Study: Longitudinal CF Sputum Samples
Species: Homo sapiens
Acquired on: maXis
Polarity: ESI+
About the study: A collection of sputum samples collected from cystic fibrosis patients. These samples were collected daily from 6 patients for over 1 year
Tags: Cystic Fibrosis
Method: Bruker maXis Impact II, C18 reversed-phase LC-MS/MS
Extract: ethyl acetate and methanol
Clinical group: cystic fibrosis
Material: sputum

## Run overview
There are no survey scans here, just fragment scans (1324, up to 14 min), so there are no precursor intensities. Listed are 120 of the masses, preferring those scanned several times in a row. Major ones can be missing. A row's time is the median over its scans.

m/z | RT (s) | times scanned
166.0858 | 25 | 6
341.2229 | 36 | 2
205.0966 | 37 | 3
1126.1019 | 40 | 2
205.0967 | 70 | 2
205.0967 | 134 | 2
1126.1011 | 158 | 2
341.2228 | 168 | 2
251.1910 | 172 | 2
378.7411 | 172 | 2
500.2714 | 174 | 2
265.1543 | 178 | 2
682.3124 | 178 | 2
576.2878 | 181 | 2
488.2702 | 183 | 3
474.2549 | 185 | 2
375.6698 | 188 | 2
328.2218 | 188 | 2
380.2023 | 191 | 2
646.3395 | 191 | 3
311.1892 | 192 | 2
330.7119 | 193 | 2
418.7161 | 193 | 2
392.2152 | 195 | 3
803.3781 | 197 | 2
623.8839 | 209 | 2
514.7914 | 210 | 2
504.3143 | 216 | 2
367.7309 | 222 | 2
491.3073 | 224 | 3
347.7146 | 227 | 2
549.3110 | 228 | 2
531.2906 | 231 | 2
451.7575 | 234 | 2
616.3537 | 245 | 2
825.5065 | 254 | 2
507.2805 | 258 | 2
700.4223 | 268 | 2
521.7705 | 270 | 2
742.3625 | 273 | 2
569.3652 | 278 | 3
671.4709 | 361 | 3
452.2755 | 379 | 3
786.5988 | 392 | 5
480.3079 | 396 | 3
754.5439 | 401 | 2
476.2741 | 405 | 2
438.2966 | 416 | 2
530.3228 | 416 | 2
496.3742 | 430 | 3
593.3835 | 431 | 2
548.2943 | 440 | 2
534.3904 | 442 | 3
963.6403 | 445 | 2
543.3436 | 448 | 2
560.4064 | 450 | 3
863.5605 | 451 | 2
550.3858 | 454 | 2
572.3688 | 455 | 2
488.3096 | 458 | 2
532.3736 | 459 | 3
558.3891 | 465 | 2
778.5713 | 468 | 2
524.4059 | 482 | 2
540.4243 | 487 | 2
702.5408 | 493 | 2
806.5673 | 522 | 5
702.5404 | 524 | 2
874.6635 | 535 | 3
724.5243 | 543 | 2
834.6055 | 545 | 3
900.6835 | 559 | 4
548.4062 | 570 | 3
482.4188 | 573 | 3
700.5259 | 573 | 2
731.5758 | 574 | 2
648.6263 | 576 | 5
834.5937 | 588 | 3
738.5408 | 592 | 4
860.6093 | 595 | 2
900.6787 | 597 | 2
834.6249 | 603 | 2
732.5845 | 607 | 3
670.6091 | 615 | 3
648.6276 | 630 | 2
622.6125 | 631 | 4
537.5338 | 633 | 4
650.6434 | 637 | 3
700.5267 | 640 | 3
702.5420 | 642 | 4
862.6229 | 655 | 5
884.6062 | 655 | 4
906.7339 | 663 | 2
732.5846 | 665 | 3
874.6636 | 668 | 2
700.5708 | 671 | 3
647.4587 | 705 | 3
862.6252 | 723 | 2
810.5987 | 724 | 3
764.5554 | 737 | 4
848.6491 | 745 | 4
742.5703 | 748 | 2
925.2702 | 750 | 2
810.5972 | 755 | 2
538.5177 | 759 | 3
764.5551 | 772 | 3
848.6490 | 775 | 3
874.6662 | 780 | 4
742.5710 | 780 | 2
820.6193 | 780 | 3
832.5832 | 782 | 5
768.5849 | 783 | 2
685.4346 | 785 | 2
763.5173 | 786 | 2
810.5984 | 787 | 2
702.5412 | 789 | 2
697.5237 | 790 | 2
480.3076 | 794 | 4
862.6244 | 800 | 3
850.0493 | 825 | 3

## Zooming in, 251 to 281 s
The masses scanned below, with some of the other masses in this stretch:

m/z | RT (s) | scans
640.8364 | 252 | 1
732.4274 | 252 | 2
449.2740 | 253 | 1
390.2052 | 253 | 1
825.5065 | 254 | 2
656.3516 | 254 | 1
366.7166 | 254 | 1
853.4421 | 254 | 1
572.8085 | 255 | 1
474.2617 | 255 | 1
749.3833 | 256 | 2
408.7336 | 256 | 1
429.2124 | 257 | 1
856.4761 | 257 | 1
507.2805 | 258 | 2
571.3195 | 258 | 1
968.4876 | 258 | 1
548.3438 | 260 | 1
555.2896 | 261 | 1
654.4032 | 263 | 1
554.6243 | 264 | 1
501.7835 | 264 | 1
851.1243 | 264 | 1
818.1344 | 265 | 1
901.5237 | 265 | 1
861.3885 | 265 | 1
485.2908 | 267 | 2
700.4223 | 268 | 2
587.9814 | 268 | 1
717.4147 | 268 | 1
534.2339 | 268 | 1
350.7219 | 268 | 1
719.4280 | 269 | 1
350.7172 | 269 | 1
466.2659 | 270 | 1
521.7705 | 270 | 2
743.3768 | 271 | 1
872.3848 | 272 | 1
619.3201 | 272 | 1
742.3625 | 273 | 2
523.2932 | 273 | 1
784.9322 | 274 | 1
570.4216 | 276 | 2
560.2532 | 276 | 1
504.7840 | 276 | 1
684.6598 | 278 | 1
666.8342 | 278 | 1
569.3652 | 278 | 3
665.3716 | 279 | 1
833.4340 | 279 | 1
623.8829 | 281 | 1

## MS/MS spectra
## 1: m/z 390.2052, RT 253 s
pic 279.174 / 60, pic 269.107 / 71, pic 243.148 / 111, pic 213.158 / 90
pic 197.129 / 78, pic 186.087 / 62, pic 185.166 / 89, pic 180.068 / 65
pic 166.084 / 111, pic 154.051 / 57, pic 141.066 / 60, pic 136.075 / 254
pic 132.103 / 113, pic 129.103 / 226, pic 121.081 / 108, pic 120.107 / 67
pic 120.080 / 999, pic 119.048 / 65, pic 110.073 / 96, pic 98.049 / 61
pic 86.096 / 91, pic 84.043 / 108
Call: By mass alone: 141.066 C6H9N2O2+, 86.096 C5H12N+. Formula: undetermined. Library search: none.

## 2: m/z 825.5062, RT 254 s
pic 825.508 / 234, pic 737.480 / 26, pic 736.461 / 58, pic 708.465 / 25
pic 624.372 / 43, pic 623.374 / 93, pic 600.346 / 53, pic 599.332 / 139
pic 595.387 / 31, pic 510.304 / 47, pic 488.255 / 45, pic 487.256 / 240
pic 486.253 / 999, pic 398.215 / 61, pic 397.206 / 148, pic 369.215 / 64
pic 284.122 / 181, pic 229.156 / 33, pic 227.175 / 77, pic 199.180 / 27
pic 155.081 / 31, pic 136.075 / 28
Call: Ion formula probably C39H69N8O11+. (p = 0.76).
Annotated peaks: m/z 227.175 C12H23N2O2+; m/z 284.122 C12H18N3O5+; m/z 369.215 C22H29N2O3+; m/z 486.253 C21H36N5O8+; m/z 510.304 C27H44NO8+; m/z 599.332 C22H47N8O11+; m/z 600.346 C29H50N3O10+; m/z 623.374 C30H51N6O8+; m/z 624.372 C33H54NO10+; m/z 825.508 C39H69N8O11+ precursor

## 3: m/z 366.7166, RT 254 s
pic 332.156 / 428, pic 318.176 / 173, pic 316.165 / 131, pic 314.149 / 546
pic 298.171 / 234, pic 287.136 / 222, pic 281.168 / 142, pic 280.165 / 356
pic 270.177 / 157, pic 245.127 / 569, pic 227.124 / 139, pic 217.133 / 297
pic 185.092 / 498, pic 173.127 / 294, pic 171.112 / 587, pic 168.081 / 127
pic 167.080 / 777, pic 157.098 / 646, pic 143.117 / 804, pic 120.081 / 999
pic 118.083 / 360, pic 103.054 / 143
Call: By mass alone: 120.081 C8H10N+, 103.054 C8H7+. Formula: undetermined. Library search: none.

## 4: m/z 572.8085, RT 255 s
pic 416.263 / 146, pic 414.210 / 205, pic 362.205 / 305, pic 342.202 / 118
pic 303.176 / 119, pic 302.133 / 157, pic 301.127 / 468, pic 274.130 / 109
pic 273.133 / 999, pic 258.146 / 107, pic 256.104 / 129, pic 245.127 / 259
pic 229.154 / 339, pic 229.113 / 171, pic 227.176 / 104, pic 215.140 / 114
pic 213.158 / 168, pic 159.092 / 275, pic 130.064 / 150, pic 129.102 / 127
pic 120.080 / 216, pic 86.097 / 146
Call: By mass alone: 159.092 C10H11N2+, 129.102 C6H13N2O+, 120.080 C8H10N+, 86.097 C5H12N+. Formula: undetermined. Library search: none.

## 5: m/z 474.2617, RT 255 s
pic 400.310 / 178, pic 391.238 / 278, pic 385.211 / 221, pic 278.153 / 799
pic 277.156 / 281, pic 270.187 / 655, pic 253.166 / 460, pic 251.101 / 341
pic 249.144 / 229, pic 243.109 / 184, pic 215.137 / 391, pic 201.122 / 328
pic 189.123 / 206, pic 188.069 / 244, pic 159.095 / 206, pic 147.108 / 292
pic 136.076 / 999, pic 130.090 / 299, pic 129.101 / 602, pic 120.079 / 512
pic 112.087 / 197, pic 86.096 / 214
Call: By mass alone: 129.101 C6H13N2O+, 112.087 C5H10N3+, 86.096 C5H12N+. Formula: undetermined. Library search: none.

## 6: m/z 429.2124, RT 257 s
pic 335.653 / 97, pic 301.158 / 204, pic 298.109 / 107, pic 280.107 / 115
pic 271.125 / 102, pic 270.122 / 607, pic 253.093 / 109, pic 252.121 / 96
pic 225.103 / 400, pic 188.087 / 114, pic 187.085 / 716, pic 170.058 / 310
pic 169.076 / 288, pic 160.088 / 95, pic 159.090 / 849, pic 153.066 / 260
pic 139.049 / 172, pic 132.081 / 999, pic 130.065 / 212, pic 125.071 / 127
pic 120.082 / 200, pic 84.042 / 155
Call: Ion formula probably C22H29N4O5+. (p = 0.84).
Annotated peaks: m/z 125.071 C6H9N2O+; m/z 130.065 C9H8N+; m/z 132.081 C9H10N+; m/z 153.066 C7H9N2O2+; m/z 169.076 C11H9N2+; m/z 170.058 C9H6N4+•; m/z 187.085 C11H11N2O+; m/z 252.121 C13H18NO4+ (C9H11N3O lost); m/z 253.093 C10H13N4O4+ (C12H16O lost); m/z 280.107 C16H14N3O2+ (C6H15NO3 lost); m/z 298.109 C20H14N2O+•

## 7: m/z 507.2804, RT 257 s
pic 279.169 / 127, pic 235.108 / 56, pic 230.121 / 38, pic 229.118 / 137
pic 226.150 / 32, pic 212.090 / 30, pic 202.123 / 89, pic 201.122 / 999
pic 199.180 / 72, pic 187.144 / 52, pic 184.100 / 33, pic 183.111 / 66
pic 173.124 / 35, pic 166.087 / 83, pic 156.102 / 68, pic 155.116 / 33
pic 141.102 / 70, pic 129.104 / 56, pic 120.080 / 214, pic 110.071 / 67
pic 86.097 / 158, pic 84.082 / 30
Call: [M+H]+ of C25H38N4O7; a weak lead is CC(C)CC(NC(=O)C(NC(=O)C(N)CCC(=O)O)C(C)C)C(=O)NC(Cc1ccccc1)C(=O)O or something close to it. (p = 0.52). Class: Polypeptides.
Annotated peaks: m/z 86.097 C5H12N+; m/z 110.071 C5H8N3+; m/z 120.080 C8H10N+; m/z 141.102 C7H13N2O+; m/z 156.102 C8H14NO2+; m/z 187.144 C9H19N2O2+; m/z 199.180 C11H23N2O+; m/z 201.122 C9H17N2O3+; m/z 229.118 C10H17N2O4+; m/z 279.169 C15H23N2O3+

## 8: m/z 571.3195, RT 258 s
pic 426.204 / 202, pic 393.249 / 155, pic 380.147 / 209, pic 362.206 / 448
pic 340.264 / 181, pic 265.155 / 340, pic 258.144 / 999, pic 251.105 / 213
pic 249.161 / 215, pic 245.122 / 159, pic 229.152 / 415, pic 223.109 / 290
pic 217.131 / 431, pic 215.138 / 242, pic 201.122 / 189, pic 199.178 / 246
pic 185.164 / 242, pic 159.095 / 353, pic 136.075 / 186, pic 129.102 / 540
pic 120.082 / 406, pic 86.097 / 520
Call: By mass alone: 136.075 C8H10NO+, 129.102 C6H13N2O+. Formula: undetermined. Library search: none.

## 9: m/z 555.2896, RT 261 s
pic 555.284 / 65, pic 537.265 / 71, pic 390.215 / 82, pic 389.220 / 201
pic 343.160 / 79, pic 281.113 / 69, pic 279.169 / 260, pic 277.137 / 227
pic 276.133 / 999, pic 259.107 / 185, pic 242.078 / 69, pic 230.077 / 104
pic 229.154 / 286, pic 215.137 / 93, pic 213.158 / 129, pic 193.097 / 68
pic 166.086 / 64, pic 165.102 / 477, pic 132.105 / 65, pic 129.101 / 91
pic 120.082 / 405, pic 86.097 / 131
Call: By mass alone: 166.086 C9H12NO2+, 165.102 C9H13N2O+. Formula: undetermined. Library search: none.

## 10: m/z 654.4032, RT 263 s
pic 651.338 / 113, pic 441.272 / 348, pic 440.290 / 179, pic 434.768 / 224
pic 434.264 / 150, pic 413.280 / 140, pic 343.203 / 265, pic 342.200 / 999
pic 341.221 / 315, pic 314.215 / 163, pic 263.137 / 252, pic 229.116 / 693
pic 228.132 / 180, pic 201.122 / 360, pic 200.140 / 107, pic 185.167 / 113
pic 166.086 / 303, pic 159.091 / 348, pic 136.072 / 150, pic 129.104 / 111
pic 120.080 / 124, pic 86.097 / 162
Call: By mass alone: 166.086 C9H12NO2+, 159.091 C10H11N2+, 120.080 C8H10N+, 86.097 C5H12N+. Formula: undetermined. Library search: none.

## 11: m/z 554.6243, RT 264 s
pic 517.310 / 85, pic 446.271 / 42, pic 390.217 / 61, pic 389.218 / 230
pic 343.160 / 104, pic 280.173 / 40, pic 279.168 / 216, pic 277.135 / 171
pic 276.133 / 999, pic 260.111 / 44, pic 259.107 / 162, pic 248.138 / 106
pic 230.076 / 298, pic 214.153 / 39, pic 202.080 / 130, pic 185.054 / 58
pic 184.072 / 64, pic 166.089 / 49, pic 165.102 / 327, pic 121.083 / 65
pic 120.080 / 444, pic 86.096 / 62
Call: By mass alone: 165.102 C9H13N2O+, 120.080 C8H10N+, 86.096 C5H12N+. Formula: undetermined. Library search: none.

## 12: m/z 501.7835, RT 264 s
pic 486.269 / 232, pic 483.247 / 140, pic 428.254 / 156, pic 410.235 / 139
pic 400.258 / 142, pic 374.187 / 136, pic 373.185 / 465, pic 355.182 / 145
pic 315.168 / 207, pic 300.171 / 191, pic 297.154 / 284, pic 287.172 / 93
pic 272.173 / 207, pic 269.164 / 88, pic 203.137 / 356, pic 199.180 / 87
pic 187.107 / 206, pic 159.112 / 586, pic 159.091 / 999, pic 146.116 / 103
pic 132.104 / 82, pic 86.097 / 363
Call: By mass alone: 159.112 C7H15N2O2+, 159.091 C10H11N2+. Formula: undetermined. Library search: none.

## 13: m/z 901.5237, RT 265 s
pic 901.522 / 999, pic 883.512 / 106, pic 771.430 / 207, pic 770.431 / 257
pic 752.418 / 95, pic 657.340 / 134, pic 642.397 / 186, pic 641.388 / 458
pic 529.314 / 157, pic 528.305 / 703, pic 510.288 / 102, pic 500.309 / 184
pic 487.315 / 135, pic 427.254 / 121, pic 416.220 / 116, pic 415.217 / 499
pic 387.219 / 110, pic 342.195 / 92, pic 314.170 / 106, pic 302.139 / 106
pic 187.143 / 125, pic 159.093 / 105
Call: Precursor loses H2O to 883.512. Formula: undetermined. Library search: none.

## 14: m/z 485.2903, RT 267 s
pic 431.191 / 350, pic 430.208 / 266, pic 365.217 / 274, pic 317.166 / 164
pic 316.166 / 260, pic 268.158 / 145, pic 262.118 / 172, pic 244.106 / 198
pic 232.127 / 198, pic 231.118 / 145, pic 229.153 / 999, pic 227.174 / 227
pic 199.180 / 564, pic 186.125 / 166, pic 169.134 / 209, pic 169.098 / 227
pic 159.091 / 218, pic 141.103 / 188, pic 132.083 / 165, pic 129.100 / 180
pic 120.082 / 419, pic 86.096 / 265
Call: By mass alone: 159.091 C10H11N2+, 86.096 C5H12N+. Formula: undetermined. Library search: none.

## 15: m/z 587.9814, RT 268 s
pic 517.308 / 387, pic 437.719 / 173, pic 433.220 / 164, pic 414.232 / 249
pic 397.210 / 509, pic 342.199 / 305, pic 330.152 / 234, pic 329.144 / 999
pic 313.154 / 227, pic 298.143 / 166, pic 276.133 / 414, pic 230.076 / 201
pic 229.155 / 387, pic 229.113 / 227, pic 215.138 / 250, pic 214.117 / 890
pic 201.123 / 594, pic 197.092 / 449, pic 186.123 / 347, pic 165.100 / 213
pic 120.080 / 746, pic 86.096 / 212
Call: By mass alone: 120.080 C8H10N+, 86.096 C5H12N+. Formula: undetermined. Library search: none.

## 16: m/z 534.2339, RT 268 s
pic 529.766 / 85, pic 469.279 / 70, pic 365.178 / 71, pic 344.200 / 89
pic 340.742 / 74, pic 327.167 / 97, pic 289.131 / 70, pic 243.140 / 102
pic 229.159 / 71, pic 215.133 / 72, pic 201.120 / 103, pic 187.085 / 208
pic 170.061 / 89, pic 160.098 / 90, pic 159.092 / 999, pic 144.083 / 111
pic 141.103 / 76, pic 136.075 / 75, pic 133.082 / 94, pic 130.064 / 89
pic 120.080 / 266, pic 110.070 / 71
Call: Ion formula probably C28H32N5O6+. (p = 0.56).
Annotated peaks: m/z 110.070 C5H8N3+; m/z 120.080 C8H10N+; m/z 130.064 C9H8N+; m/z 136.075 C8H10NO+; m/z 159.092 C10H11N2+; m/z 187.085 C11H11N2O+; m/z 229.159 C16H21O+; m/z 344.200 C24H26NO+ (C4H6N4O5 lost)

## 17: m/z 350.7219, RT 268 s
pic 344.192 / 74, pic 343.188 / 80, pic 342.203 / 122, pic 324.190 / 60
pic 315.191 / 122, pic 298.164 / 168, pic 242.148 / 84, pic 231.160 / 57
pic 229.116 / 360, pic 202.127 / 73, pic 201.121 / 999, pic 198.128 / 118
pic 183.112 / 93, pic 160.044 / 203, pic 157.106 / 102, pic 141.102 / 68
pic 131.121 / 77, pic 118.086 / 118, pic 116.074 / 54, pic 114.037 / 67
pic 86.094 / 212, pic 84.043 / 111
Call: By mass alone: 141.102 C7H13N2O+, 118.086 C5H12NO2+. Formula: undetermined. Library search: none.

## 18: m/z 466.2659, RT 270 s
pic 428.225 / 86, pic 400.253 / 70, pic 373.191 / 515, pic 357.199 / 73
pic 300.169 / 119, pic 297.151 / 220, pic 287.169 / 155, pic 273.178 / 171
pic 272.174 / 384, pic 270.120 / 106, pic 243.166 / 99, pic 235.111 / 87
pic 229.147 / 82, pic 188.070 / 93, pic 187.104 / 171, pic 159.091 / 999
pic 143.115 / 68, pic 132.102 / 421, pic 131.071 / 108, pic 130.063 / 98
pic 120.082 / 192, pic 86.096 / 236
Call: By mass alone: 159.091 C10H11N2+, 132.102 C6H14NO2+, 86.096 C5H12N+. Formula: undetermined. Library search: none.

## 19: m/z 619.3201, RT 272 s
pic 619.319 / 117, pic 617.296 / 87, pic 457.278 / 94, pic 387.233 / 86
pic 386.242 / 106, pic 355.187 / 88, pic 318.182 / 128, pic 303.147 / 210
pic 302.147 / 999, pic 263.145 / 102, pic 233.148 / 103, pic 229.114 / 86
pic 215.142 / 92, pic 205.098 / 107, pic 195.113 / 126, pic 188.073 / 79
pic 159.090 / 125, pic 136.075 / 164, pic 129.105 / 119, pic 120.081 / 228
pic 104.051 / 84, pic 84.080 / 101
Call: By mass alone: 136.075 C8H10NO+, 84.080 C5H10N+. Formula: undetermined. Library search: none.

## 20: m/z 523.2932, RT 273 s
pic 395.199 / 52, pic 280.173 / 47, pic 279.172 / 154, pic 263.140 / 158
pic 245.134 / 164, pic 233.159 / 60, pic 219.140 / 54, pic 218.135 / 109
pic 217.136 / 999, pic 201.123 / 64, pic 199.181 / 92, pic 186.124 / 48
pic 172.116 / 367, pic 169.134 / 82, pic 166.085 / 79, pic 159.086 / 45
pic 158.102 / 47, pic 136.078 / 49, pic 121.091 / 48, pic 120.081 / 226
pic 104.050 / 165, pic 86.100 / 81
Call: C26H43N4O5S+; most likely C26H42N4O5S as [M+H]+. No structure assigned. (p = 0.74).
Annotated peaks: m/z 120.081 C8H10N+; m/z 136.078 C5H14NOS+; m/z 166.085 C9H12NO2+; m/z 186.124 C8H16N3O2+; m/z 199.181 C11H23N2O+; m/z 201.123 C9H17N2O3+; m/z 217.136 C10H21N2OS+; m/z 245.134 C16H21S+; m/z 279.172 C18H21N3+•; m/z 395.199 C20H31N2O4S+ (C6H12N2O lost)

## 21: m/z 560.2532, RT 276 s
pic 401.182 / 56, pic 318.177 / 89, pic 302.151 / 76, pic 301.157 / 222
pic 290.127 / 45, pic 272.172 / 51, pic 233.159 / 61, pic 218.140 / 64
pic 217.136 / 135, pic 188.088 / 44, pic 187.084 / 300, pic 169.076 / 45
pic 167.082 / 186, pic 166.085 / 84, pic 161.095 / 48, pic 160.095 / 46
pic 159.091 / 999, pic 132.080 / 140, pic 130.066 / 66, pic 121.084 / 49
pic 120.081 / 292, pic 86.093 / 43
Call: C27H38N5O6S+; most likely C27H37N5O6S as [M+H]+. No structure assigned. This scan alone may not settle the call. (p = 0.74).
Annotated peaks: m/z 120.081 C8H10N+; m/z 132.080 C9H10N+; m/z 159.091 C10H11N2+; m/z 217.136 C10H21N2OS+; m/z 233.159 C9H21N4O3+

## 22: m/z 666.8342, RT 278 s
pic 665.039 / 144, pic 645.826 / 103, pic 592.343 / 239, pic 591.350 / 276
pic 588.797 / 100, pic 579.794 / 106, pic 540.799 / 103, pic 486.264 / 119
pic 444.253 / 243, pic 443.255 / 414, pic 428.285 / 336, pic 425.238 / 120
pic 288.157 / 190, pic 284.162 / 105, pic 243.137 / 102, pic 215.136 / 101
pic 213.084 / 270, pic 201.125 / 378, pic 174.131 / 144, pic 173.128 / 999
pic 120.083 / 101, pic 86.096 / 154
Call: By mass alone: 173.128 C8H17N2O2+, 86.096 C5H12N+. Formula: undetermined. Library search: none.

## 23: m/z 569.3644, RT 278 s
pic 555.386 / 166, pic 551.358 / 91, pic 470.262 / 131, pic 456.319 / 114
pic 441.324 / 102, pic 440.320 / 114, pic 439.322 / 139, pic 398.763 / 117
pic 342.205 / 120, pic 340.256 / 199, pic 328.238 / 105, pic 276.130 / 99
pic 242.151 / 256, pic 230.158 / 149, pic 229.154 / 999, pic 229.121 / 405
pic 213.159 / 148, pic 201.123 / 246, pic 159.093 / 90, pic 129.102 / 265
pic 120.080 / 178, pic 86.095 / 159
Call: Ion formula probably C27H49N6O7+. This scan alone may not settle the call. (p = 0.80).
Annotated peaks: m/z 86.095 C5H12N+; m/z 120.080 C8H10N+; m/z 129.102 C6H13N2O+; m/z 201.123 C9H17N2O3+; m/z 213.159 C11H21N2O2+; m/z 229.121 C15H17O2+; m/z 229.154 C11H21N2O3+; m/z 276.130 C9H18N5O5+; m/z 328.238 C22H32O2+•; m/z 340.256 C16H32N6O2+•; m/z 439.322 C18H43N6O6+ (C9H6O lost); m/z 440.320 C22H42N5O4+ (C5H7NO3 lost)

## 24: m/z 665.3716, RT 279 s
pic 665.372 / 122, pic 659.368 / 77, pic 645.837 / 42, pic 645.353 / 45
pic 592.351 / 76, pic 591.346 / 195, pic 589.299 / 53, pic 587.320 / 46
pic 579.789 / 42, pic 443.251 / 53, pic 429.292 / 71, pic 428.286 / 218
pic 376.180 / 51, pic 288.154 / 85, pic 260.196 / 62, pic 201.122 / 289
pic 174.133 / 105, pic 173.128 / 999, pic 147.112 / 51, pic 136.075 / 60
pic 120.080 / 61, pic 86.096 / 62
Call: By mass alone: 173.128 C8H17N2O2+, 147.112 C6H15N2O2+, 136.075 C8H10NO+, 120.080 C8H10N+, 86.096 C5H12N+. Formula: undetermined. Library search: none.

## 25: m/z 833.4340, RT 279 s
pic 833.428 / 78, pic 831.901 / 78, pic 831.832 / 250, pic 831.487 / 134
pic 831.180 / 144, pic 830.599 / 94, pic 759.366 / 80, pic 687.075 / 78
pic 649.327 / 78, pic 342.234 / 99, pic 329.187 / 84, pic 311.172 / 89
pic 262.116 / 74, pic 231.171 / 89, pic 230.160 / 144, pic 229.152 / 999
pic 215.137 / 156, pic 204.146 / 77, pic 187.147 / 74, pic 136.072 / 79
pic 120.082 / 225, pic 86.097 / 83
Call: By mass alone: 86.097 C5H12N+. Formula: undetermined. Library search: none.

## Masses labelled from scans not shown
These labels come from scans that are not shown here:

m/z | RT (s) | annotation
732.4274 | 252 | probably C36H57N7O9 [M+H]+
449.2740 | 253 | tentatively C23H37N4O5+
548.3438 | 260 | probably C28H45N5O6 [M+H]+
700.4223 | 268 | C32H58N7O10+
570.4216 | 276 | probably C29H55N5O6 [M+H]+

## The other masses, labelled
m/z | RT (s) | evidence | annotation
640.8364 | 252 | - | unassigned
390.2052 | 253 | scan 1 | unassigned
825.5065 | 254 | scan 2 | tentatively C39H69N8O11+
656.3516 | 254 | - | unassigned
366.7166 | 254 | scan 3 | unassigned
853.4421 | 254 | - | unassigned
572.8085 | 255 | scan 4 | unassigned
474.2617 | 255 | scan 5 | unassigned
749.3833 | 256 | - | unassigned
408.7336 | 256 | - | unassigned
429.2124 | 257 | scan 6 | tentatively C22H29N4O5+
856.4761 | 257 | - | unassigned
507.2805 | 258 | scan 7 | tentatively CC(C)CC(NC(=O)C(NC(=O)C(N)CCC(=O)O)C(C)C)C(=O)NC(Cc1ccccc1)C(=O)O or an isomer, C25H38N4O7 [M+H]+
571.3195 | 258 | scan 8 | unassigned
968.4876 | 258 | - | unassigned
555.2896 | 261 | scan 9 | unassigned
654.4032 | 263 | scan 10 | unassigned
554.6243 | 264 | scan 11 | unassigned
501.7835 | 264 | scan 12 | unassigned
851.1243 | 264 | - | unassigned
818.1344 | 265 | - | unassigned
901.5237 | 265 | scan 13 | unassigned
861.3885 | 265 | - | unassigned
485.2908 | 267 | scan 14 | unassigned
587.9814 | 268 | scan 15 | unassigned
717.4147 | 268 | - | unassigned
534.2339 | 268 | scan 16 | tentatively C28H32N5O6+
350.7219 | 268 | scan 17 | unassigned
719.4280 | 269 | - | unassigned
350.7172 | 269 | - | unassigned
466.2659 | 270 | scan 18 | unassigned
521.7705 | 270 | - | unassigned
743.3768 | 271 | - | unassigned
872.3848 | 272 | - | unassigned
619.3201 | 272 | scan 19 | unassigned
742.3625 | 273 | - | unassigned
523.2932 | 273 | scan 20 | probably C26H42N4O5S [M+H]+
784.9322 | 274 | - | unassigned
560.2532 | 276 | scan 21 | probably C27H37N5O6S [M+H]+
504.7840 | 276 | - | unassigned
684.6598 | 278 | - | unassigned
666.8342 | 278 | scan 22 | unassigned
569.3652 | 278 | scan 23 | tentatively C27H49N6O7+
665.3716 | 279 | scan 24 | unassigned
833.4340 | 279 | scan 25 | unassigned
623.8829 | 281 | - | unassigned